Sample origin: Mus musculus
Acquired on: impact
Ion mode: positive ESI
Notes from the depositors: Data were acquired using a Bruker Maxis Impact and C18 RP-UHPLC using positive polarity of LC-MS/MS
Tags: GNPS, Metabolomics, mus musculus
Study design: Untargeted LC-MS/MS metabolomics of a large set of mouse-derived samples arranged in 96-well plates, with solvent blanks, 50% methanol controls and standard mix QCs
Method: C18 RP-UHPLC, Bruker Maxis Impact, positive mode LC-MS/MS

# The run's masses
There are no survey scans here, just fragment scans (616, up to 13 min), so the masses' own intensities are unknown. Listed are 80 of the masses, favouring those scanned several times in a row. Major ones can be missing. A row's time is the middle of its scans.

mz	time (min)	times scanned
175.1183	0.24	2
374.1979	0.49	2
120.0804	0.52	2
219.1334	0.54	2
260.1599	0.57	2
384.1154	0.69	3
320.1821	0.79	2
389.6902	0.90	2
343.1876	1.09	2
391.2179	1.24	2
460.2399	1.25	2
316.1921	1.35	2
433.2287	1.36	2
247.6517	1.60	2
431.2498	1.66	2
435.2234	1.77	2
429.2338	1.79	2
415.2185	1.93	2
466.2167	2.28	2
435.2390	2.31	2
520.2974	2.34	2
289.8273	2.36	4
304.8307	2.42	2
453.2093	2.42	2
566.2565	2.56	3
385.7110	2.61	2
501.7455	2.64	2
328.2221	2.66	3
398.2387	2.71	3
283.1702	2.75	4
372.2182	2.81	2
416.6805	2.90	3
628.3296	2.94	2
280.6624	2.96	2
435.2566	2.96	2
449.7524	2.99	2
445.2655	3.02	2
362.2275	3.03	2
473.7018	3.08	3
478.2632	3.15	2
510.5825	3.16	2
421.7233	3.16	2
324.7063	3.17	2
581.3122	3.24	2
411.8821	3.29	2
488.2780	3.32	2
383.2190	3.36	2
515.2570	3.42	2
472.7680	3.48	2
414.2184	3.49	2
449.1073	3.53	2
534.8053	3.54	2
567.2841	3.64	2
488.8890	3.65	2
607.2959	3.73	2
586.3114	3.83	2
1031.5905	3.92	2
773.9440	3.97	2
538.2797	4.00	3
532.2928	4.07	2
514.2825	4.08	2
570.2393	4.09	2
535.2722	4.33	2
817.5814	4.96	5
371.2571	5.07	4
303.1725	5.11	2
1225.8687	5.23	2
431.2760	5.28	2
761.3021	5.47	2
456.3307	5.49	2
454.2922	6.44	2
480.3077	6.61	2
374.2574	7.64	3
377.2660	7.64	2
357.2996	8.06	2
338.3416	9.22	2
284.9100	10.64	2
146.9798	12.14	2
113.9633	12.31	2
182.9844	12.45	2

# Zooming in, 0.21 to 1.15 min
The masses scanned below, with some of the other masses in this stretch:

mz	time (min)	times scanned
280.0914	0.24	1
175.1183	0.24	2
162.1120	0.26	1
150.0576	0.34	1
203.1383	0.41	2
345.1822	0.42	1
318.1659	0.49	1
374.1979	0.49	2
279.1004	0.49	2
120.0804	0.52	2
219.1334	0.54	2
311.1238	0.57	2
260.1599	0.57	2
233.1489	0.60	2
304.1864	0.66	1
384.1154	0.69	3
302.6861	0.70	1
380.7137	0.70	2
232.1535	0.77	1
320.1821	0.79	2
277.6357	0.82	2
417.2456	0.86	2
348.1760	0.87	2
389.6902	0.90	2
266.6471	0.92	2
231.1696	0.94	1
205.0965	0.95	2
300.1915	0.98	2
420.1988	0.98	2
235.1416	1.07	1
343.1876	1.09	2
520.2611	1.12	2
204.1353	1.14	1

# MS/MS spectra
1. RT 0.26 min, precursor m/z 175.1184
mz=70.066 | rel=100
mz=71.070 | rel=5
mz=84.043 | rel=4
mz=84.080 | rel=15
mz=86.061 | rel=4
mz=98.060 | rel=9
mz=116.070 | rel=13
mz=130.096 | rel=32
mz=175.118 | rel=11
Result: Likely Arginine, NC(N)=NCCCC(N)C(=O)O (C6H14N4O2, [M+H]+).

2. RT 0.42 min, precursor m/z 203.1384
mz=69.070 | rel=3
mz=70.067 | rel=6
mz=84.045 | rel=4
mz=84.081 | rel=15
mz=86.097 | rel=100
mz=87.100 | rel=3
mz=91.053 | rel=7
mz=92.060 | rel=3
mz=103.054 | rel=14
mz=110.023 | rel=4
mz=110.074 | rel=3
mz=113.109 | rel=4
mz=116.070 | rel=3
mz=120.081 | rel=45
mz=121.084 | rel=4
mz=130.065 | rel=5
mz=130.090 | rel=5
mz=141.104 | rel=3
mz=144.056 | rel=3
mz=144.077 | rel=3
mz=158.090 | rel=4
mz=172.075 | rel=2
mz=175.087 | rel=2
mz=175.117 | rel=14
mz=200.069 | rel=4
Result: C9H19N2O3+; most likely C9H18N2O3 as [M+H]+. No structure assigned. Estimated probability 0.84.
Peak formulas, by exact mass:
m/z 110.023 C5H4NO2+
m/z 103.054 C8H7+
m/z 91.053 C7H7+
m/z 86.097 C5H12N+

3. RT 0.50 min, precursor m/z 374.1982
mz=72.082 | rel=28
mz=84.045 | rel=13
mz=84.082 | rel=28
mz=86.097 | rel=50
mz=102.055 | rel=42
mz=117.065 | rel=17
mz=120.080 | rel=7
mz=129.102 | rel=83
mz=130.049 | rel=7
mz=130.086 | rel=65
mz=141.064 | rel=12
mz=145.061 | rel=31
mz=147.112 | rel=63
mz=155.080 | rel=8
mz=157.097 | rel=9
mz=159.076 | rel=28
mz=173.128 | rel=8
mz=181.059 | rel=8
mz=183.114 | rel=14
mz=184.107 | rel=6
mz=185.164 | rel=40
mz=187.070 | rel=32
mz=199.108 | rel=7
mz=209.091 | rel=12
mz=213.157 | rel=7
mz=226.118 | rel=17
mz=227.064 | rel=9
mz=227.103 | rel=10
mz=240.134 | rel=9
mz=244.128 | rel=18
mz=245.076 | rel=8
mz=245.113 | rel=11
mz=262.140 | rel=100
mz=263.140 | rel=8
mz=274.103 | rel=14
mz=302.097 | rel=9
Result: By mass alone: 157.097 C7H13N2O2+, 130.086 C6H12NO2+, 130.049 C5H8NO3+, 117.065 C4H9N2O2+, 102.055 C4H8NO2+, 86.097 C5H12N+, 84.045 C4H6NO+.

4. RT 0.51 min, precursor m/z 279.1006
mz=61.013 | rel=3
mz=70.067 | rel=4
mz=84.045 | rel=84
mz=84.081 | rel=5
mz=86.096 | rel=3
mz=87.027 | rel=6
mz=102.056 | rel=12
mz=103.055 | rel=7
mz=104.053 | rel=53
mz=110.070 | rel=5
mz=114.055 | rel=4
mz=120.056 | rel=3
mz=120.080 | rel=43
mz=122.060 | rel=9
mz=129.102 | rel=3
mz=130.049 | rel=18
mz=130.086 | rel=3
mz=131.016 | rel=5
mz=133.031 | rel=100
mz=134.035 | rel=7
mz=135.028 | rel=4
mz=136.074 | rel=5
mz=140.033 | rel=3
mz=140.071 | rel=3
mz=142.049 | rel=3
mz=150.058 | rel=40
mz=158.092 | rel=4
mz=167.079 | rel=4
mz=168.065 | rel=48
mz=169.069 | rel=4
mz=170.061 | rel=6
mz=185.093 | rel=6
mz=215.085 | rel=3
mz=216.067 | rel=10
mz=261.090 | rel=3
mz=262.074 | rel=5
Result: Likely gamma-Glutamylmethionine, CSCCC(NC(=O)CCC(N)C(=O)O)C(=O)O (C10H18N2O5S, [M+H]+). Estimated probability 0.78.
Peak formulas, by exact mass:
m/z 262.074 C10H16NO5S+ loss of NH3
m/z 216.067 C9H14NO3S+ loss of CH5NO2
m/z 168.065 C8H10NO3+
m/z 150.058 C5H12NO2S+ (*NC(CCSC)C(=O)O)
m/z 135.028 C4H7O5+
m/z 133.031 C5H9O2S+ (*C(CCSC)C(=O)O)
m/z 131.016 C5H7O2S+
m/z 130.049 C5H8NO3+ (*C(=O)CCC(N)C(=O)O)
m/z 122.060 C7H8NO+
m/z 104.053 C4H10NS+
m/z 103.055 C8H7+
m/z 87.027 C4H7S+
m/z 84.081 C5H10N+
m/z 84.045 C4H6NO+
Possible structures for C10H18N2O5S [M+H]+ (probability):
gamma-Glutamylmethionine, CSCCC(NC(=O)CCC(N)C(=O)O)C(=O)O, p=78%
not listed, p=22%

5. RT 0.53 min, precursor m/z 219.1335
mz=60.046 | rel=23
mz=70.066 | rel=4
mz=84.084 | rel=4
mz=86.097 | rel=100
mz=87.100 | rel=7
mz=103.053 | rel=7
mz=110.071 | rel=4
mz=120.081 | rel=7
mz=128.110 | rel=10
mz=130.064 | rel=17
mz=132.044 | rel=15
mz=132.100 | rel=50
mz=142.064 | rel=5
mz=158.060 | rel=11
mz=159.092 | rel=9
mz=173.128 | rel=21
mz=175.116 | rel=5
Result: C9H19N2O4+; most likely C9H18N2O4 as [M+H]+. No structure assigned. This scan alone may not settle the call. Estimated probability 0.93.
Peak formulas, by exact mass:
m/z 173.128 C8H17N2O2+ loss of CH2O2
m/z 130.064 C9H8N+
m/z 103.053 C8H7+
m/z 86.097 C5H12N+
Possible structures for C9H18N2O4 [M+H]+ (probability):
Serylleucine, CC(C)CC(NC(=O)C(N)CO)C(=O)O, p=17%
Ser-Ile, CCC(C)C(NC(=O)C(N)CO)C(=O)O, p=5%
Leu-Ser, CC(C)CC(N)C(=O)NC(CO)C(=O)O, p=3%
not listed, p=75%

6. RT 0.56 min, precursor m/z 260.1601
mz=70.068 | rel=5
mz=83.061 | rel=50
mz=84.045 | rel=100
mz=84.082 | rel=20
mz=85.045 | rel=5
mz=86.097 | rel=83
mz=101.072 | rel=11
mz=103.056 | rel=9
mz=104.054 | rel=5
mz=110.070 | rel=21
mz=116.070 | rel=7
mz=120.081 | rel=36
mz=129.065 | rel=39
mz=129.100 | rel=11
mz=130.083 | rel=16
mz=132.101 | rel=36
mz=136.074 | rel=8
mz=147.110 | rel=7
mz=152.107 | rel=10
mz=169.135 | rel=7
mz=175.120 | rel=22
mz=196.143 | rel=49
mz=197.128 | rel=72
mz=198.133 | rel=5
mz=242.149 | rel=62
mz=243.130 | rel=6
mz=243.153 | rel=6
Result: C11H22N3O4+; most likely C11H21N3O4 as [M+H]+. No structure assigned. Estimated probability 0.95. Class: Carboxylic acids and derivatives.
Peak formulas, by exact mass:
m/z 242.149 C11H20N3O3+ loss of H2O
m/z 197.128 C10H17N2O2+ loss of CH5NO2
m/z 196.143 C10H18N3O+ loss of CH2O2 + H2O
m/z 152.107 C9H14NO+
m/z 136.074 C8H10NO+
m/z 132.101 C6H14NO2+
m/z 129.065 C5H9N2O2+
m/z 116.070 C5H10NO2+
m/z 110.070 C5H8N3+
m/z 83.061 C4H7N2+
Possible structures for C11H21N3O4 [M+H]+ (probability):
Gln-Ile, CCC(C)C(NC(=O)C(N)CCC(N)=O)C(=O)O, p=10%
Gln-Leu, CC(C)CC(NC(=O)C(N)CCC(N)=O)C(=O)O, p=6%
not listed, p=84%

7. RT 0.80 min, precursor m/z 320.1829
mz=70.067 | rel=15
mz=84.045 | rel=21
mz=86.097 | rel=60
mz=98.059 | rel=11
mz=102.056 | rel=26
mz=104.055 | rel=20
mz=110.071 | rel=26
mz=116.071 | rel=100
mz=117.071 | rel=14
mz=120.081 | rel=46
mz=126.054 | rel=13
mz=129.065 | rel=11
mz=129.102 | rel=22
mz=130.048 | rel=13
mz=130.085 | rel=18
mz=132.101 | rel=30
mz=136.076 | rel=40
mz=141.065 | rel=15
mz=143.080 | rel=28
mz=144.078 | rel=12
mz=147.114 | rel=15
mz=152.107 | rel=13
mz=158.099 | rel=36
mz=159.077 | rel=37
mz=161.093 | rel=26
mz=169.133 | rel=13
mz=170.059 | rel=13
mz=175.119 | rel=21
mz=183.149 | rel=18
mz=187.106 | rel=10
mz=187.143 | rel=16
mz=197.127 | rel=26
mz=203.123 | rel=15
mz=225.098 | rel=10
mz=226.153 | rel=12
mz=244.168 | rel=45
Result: C13H26N3O6+; most likely C13H25N3O6 as [M+H]+. No structure assigned. This scan alone may not settle the call. Estimated probability 0.79.
Peak formulas, by exact mass:
m/z 225.098 C11H15NO4+•
m/z 197.127 C10H17N2O2+
m/z 187.143 C9H19N2O2+
m/z 183.149 C10H19N2O+
m/z 170.059 C11H8NO+
m/z 169.133 C9H17N2O+
m/z 152.107 C9H14NO+
m/z 143.080 C6H11N2O2+
m/z 141.065 C6H9N2O2+
m/z 136.076 C8H10NO+
m/z 132.101 C6H14NO2+
m/z 130.085 C6H12NO2+
m/z 129.065 C5H9N2O2+
m/z 126.054 C6H8NO2+
m/z 116.071 C5H10NO2+
m/z 110.071 C5H8N3+
m/z 98.059 C5H8NO+
m/z 86.097 C5H12N+

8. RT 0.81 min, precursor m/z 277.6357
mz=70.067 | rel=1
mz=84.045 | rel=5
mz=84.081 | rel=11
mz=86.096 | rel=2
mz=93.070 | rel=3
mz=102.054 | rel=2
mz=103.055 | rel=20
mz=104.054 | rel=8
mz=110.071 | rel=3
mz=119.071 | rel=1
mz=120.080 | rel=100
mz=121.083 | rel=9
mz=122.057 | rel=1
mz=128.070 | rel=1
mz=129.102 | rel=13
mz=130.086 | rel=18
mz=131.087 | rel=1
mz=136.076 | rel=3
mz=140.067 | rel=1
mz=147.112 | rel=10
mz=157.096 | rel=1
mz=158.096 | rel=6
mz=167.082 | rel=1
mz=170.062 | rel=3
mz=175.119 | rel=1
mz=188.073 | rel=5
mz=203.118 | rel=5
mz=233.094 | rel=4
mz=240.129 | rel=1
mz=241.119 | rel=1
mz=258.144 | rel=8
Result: No annotation.

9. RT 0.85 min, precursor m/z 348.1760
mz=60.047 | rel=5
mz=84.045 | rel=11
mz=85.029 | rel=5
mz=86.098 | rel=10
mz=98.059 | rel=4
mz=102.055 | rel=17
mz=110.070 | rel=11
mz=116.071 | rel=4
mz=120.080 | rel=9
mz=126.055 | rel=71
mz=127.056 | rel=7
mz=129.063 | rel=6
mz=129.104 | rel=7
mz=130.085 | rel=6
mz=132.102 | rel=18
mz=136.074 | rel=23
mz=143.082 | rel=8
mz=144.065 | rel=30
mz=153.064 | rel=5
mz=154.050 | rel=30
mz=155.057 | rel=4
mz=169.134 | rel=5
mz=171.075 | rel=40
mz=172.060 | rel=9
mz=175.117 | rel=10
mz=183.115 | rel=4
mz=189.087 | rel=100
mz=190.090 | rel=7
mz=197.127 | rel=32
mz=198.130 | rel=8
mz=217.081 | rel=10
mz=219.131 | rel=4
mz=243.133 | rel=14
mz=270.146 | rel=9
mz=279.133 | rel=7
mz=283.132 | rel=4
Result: C14H26N3O7+; most likely C14H25N3O7 as [M+H]+. No structure assigned. Estimated probability 0.98.
Peak formulas, by exact mass:
m/z 243.133 C11H19N2O4+
m/z 217.081 C8H13N2O5+
m/z 197.127 C10H17N2O2+
m/z 189.087 C7H13N2O4+
m/z 172.060 C7H10NO4+
m/z 171.075 C7H11N2O3+
m/z 169.134 C9H17N2O+
m/z 154.050 C7H8NO3+
m/z 144.065 C6H10NO3+
m/z 143.082 C6H11N2O2+
m/z 136.074 C8H10NO+
m/z 132.102 C6H14NO2+
m/z 130.085 C6H12NO2+
m/z 126.055 C6H8NO2+
m/z 102.055 C4H8NO2+
m/z 98.059 C5H8NO+
m/z 85.029 C4H5O2+
m/z 84.045 C4H6NO+
Possible structures for C14H25N3O7 [M+H]+ (probability):
Ser-Glu-Leu, CC(C)CC(NC(=O)C(CCC(=O)O)NC(=O)C(N)CO)C(=O)O, p=12%
Ser-Glu-Ile, CCC(C)C(NC(=O)C(CCC(=O)O)NC(=O)C(N)CO)C(=O)O, p=10%
not listed, p=78%

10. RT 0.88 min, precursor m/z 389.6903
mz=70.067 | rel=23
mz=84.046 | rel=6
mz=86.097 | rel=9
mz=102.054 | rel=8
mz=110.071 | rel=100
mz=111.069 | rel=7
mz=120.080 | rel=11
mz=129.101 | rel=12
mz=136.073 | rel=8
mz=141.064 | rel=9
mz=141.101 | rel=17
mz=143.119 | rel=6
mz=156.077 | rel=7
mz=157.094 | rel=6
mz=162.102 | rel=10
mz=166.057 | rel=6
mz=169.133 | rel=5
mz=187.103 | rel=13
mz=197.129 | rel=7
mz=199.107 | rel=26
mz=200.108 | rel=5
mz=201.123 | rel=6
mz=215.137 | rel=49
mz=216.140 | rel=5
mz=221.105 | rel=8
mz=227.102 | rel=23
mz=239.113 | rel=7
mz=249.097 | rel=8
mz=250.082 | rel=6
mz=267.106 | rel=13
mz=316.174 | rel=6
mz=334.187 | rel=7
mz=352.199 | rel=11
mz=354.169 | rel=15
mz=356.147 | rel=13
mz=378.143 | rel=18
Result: By mass alone: 162.102 C9H12N3+, 102.054 C4H8NO2+, 86.097 C5H12N+.

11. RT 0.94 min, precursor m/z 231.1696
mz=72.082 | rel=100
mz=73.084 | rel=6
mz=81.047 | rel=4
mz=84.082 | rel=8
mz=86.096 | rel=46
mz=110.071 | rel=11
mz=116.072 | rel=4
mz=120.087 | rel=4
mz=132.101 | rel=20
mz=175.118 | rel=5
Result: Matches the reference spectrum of ValylIsoleucine. Formula C11H22N2O3, ion [M+H]+, structure CCC(C)C(NC(=O)C(N)C(C)C)C(=O)O. Regioisomers cannot be ruled out by MS2.
Peak formulas, by exact mass:
m/z 132.101 C6H14NO2+ loss of C5H9NO
m/z 86.096 C5H12N+

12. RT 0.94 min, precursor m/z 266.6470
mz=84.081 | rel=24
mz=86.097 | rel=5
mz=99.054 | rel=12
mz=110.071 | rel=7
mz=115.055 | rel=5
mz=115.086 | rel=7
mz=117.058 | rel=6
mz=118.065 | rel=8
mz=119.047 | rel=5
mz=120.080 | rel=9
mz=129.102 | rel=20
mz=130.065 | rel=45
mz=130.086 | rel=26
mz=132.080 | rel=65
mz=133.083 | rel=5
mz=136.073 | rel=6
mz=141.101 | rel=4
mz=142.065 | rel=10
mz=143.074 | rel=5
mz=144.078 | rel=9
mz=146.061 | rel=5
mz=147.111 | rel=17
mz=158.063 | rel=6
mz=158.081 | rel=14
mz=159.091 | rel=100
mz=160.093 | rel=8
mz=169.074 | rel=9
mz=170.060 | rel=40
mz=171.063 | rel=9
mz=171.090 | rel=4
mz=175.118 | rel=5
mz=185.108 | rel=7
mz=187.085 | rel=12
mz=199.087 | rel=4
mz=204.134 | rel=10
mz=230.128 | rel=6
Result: No confident match or formula.

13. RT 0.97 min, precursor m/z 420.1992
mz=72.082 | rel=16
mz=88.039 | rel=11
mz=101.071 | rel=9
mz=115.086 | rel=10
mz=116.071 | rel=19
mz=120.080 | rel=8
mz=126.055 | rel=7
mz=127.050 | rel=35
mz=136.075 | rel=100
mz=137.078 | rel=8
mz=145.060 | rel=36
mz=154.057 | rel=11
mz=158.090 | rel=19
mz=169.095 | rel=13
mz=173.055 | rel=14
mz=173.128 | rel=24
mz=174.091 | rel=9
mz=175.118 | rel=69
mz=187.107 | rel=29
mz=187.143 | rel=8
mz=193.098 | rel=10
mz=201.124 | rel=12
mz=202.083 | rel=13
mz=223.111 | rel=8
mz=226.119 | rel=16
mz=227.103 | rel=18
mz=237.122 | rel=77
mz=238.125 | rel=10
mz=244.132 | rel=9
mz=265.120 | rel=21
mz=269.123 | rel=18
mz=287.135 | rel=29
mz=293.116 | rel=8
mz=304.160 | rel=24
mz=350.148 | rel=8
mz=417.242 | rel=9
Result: By mass alone: 173.055 C6H9N2O4+, 145.060 C5H9N2O3+, 126.055 C6H8NO2+, 115.086 C5H11N2O+, 101.071 C4H9N2O+, 88.039 C3H6NO2+.

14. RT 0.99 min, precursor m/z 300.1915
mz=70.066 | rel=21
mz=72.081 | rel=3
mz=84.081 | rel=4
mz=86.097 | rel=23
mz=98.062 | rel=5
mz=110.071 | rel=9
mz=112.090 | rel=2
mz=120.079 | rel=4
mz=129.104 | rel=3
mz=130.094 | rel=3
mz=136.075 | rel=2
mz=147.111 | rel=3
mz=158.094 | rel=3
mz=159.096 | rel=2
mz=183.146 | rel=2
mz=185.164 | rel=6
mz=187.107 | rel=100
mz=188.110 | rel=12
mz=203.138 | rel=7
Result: C14H26N3O4+; most likely C14H25N3O4 as [M+H]+. No structure assigned. Estimated probability 0.96.
Peak formulas, by exact mass:
m/z 203.138 C9H19N2O3+ loss of C5H7NO
m/z 187.107 C8H15N2O3+
m/z 185.164 C10H21N2O+
m/z 110.071 C5H8N3+
m/z 86.097 C5H12N+
Possible structures for C14H25N3O4 [M+H]+ (probability):
Ile-Pro-Ala, CCC(C)C(N)C(=O)N1CCCC1C(=O)NC(C)C(=O)O, p=16%
Leu-Pro-Ala, CC(C)CC(N)C(=O)N1CCCC1C(=O)NC(C)C(=O)O, p=11%
not listed, p=73%

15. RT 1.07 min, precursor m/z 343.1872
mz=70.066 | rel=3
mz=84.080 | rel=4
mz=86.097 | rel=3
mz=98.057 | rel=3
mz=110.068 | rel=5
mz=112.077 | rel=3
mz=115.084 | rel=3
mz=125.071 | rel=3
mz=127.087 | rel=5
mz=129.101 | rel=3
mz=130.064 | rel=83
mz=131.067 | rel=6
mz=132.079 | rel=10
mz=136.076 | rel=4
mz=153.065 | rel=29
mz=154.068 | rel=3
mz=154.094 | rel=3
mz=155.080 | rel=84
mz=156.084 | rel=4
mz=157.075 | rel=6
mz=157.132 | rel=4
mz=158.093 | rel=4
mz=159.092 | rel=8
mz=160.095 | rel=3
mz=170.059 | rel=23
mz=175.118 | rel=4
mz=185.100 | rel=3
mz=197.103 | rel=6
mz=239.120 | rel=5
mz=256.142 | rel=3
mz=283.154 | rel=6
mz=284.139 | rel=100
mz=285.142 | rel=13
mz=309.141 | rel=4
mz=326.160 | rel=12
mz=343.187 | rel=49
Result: Tentatively NC(N)=NCCCC1NC(=O)C(Cc2c[nH]c3ccccc23)NC1=O or a related isomer (C17H22N6O2, [M+H]+). Estimated probability 0.54.
Peak formulas, by exact mass:
m/z 343.187 C17H23N6O2+ precursor
m/z 326.160 C17H20N5O2+ loss of NH3
m/z 284.139 C16H18N3O2+ loss of CH5N3
m/z 283.154 C16H19N4O+ loss of CH4N2O
m/z 197.103 C8H13N4O2+
m/z 170.059 C11H8NO+
m/z 157.132 C8H17N2O+
m/z 157.075 C10H9N2+
m/z 155.080 C7H11N2O2+
m/z 153.065 C7H9N2O2+
m/z 132.079 C9H10N+
m/z 130.064 C9H8N+
m/z 127.087 C6H11N2O+
m/z 84.080 C5H10N+

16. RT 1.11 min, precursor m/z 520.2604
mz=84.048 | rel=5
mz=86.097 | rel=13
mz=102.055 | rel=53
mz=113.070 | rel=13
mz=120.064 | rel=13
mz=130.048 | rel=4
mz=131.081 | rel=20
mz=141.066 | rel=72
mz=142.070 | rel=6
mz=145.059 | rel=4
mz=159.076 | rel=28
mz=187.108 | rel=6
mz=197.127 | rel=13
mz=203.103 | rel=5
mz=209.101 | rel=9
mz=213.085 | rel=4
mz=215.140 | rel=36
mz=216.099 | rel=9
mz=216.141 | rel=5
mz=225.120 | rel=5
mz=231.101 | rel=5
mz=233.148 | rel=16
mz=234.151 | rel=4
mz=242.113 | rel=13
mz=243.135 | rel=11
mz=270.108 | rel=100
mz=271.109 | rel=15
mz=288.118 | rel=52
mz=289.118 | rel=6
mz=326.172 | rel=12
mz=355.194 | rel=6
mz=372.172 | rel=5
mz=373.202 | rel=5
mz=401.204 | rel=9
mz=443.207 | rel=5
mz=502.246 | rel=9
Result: C21H38N5O10+; most likely C21H37N5O10 as [M+H]+. No structure assigned. Estimated probability 0.81.
Peak formulas, by exact mass:
m/z 502.246 C21H36N5O9+ loss of H2O
m/z 372.172 C11H26N5O9+
m/z 288.118 C11H18N3O6+
m/z 270.108 C11H16N3O5+
m/z 243.135 C14H17N3O+•
m/z 242.113 C10H16N3O4+
m/z 233.148 C10H21N2O4+
m/z 231.101 C14H15O3+
m/z 215.140 C13H17N3+•
m/z 197.127 C10H17N2O2+
m/z 159.076 C6H11N2O3+
m/z 141.066 C6H9N2O2+
m/z 131.081 C5H11N2O2+
m/z 120.064 C4H10NO3+
m/z 113.070 C5H9N2O+
m/z 102.055 C4H8NO2+
m/z 86.097 C5H12N+

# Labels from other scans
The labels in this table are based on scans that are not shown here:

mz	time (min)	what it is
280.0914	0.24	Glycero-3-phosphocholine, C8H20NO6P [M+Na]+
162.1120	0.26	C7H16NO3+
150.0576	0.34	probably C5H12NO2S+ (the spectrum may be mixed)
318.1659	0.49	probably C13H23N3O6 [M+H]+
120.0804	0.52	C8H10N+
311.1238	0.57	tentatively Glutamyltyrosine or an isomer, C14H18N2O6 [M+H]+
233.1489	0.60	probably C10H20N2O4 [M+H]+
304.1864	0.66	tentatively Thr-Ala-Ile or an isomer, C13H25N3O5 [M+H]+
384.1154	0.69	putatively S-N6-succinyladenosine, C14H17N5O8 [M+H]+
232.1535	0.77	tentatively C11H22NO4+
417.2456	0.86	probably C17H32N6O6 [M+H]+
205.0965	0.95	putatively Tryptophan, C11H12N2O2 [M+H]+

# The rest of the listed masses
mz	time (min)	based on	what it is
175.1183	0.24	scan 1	likely Arginine, C6H14N4O2 [M+H]+
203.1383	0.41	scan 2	probably C9H18N2O3 [M+H]+
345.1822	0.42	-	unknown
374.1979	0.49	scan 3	unknown
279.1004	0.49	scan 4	likely gamma-Glutamylmethionine, C10H18N2O5S [M+H]+
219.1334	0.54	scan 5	probably C9H18N2O4 [M+H]+
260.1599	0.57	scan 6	probably C11H21N3O4 [M+H]+
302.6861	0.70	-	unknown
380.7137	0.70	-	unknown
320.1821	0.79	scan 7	probably C13H25N3O6 [M+H]+
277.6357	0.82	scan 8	unknown
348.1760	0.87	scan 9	probably C14H25N3O7 [M+H]+
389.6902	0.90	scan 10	unknown
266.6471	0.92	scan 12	unknown
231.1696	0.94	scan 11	putatively ValylIsoleucine or an isomer, C11H22N2O3 [M+H]+
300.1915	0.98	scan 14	probably C14H25N3O4 [M+H]+
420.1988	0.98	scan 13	unknown
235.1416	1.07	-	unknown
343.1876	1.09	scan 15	tentatively NC(N)=NCCCC1NC(=O)C(Cc2c[nH]c3ccccc23)NC1=O or an isomer, C17H22N6O2 [M+H]+
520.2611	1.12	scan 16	probably C21H37N5O10 [M+H]+
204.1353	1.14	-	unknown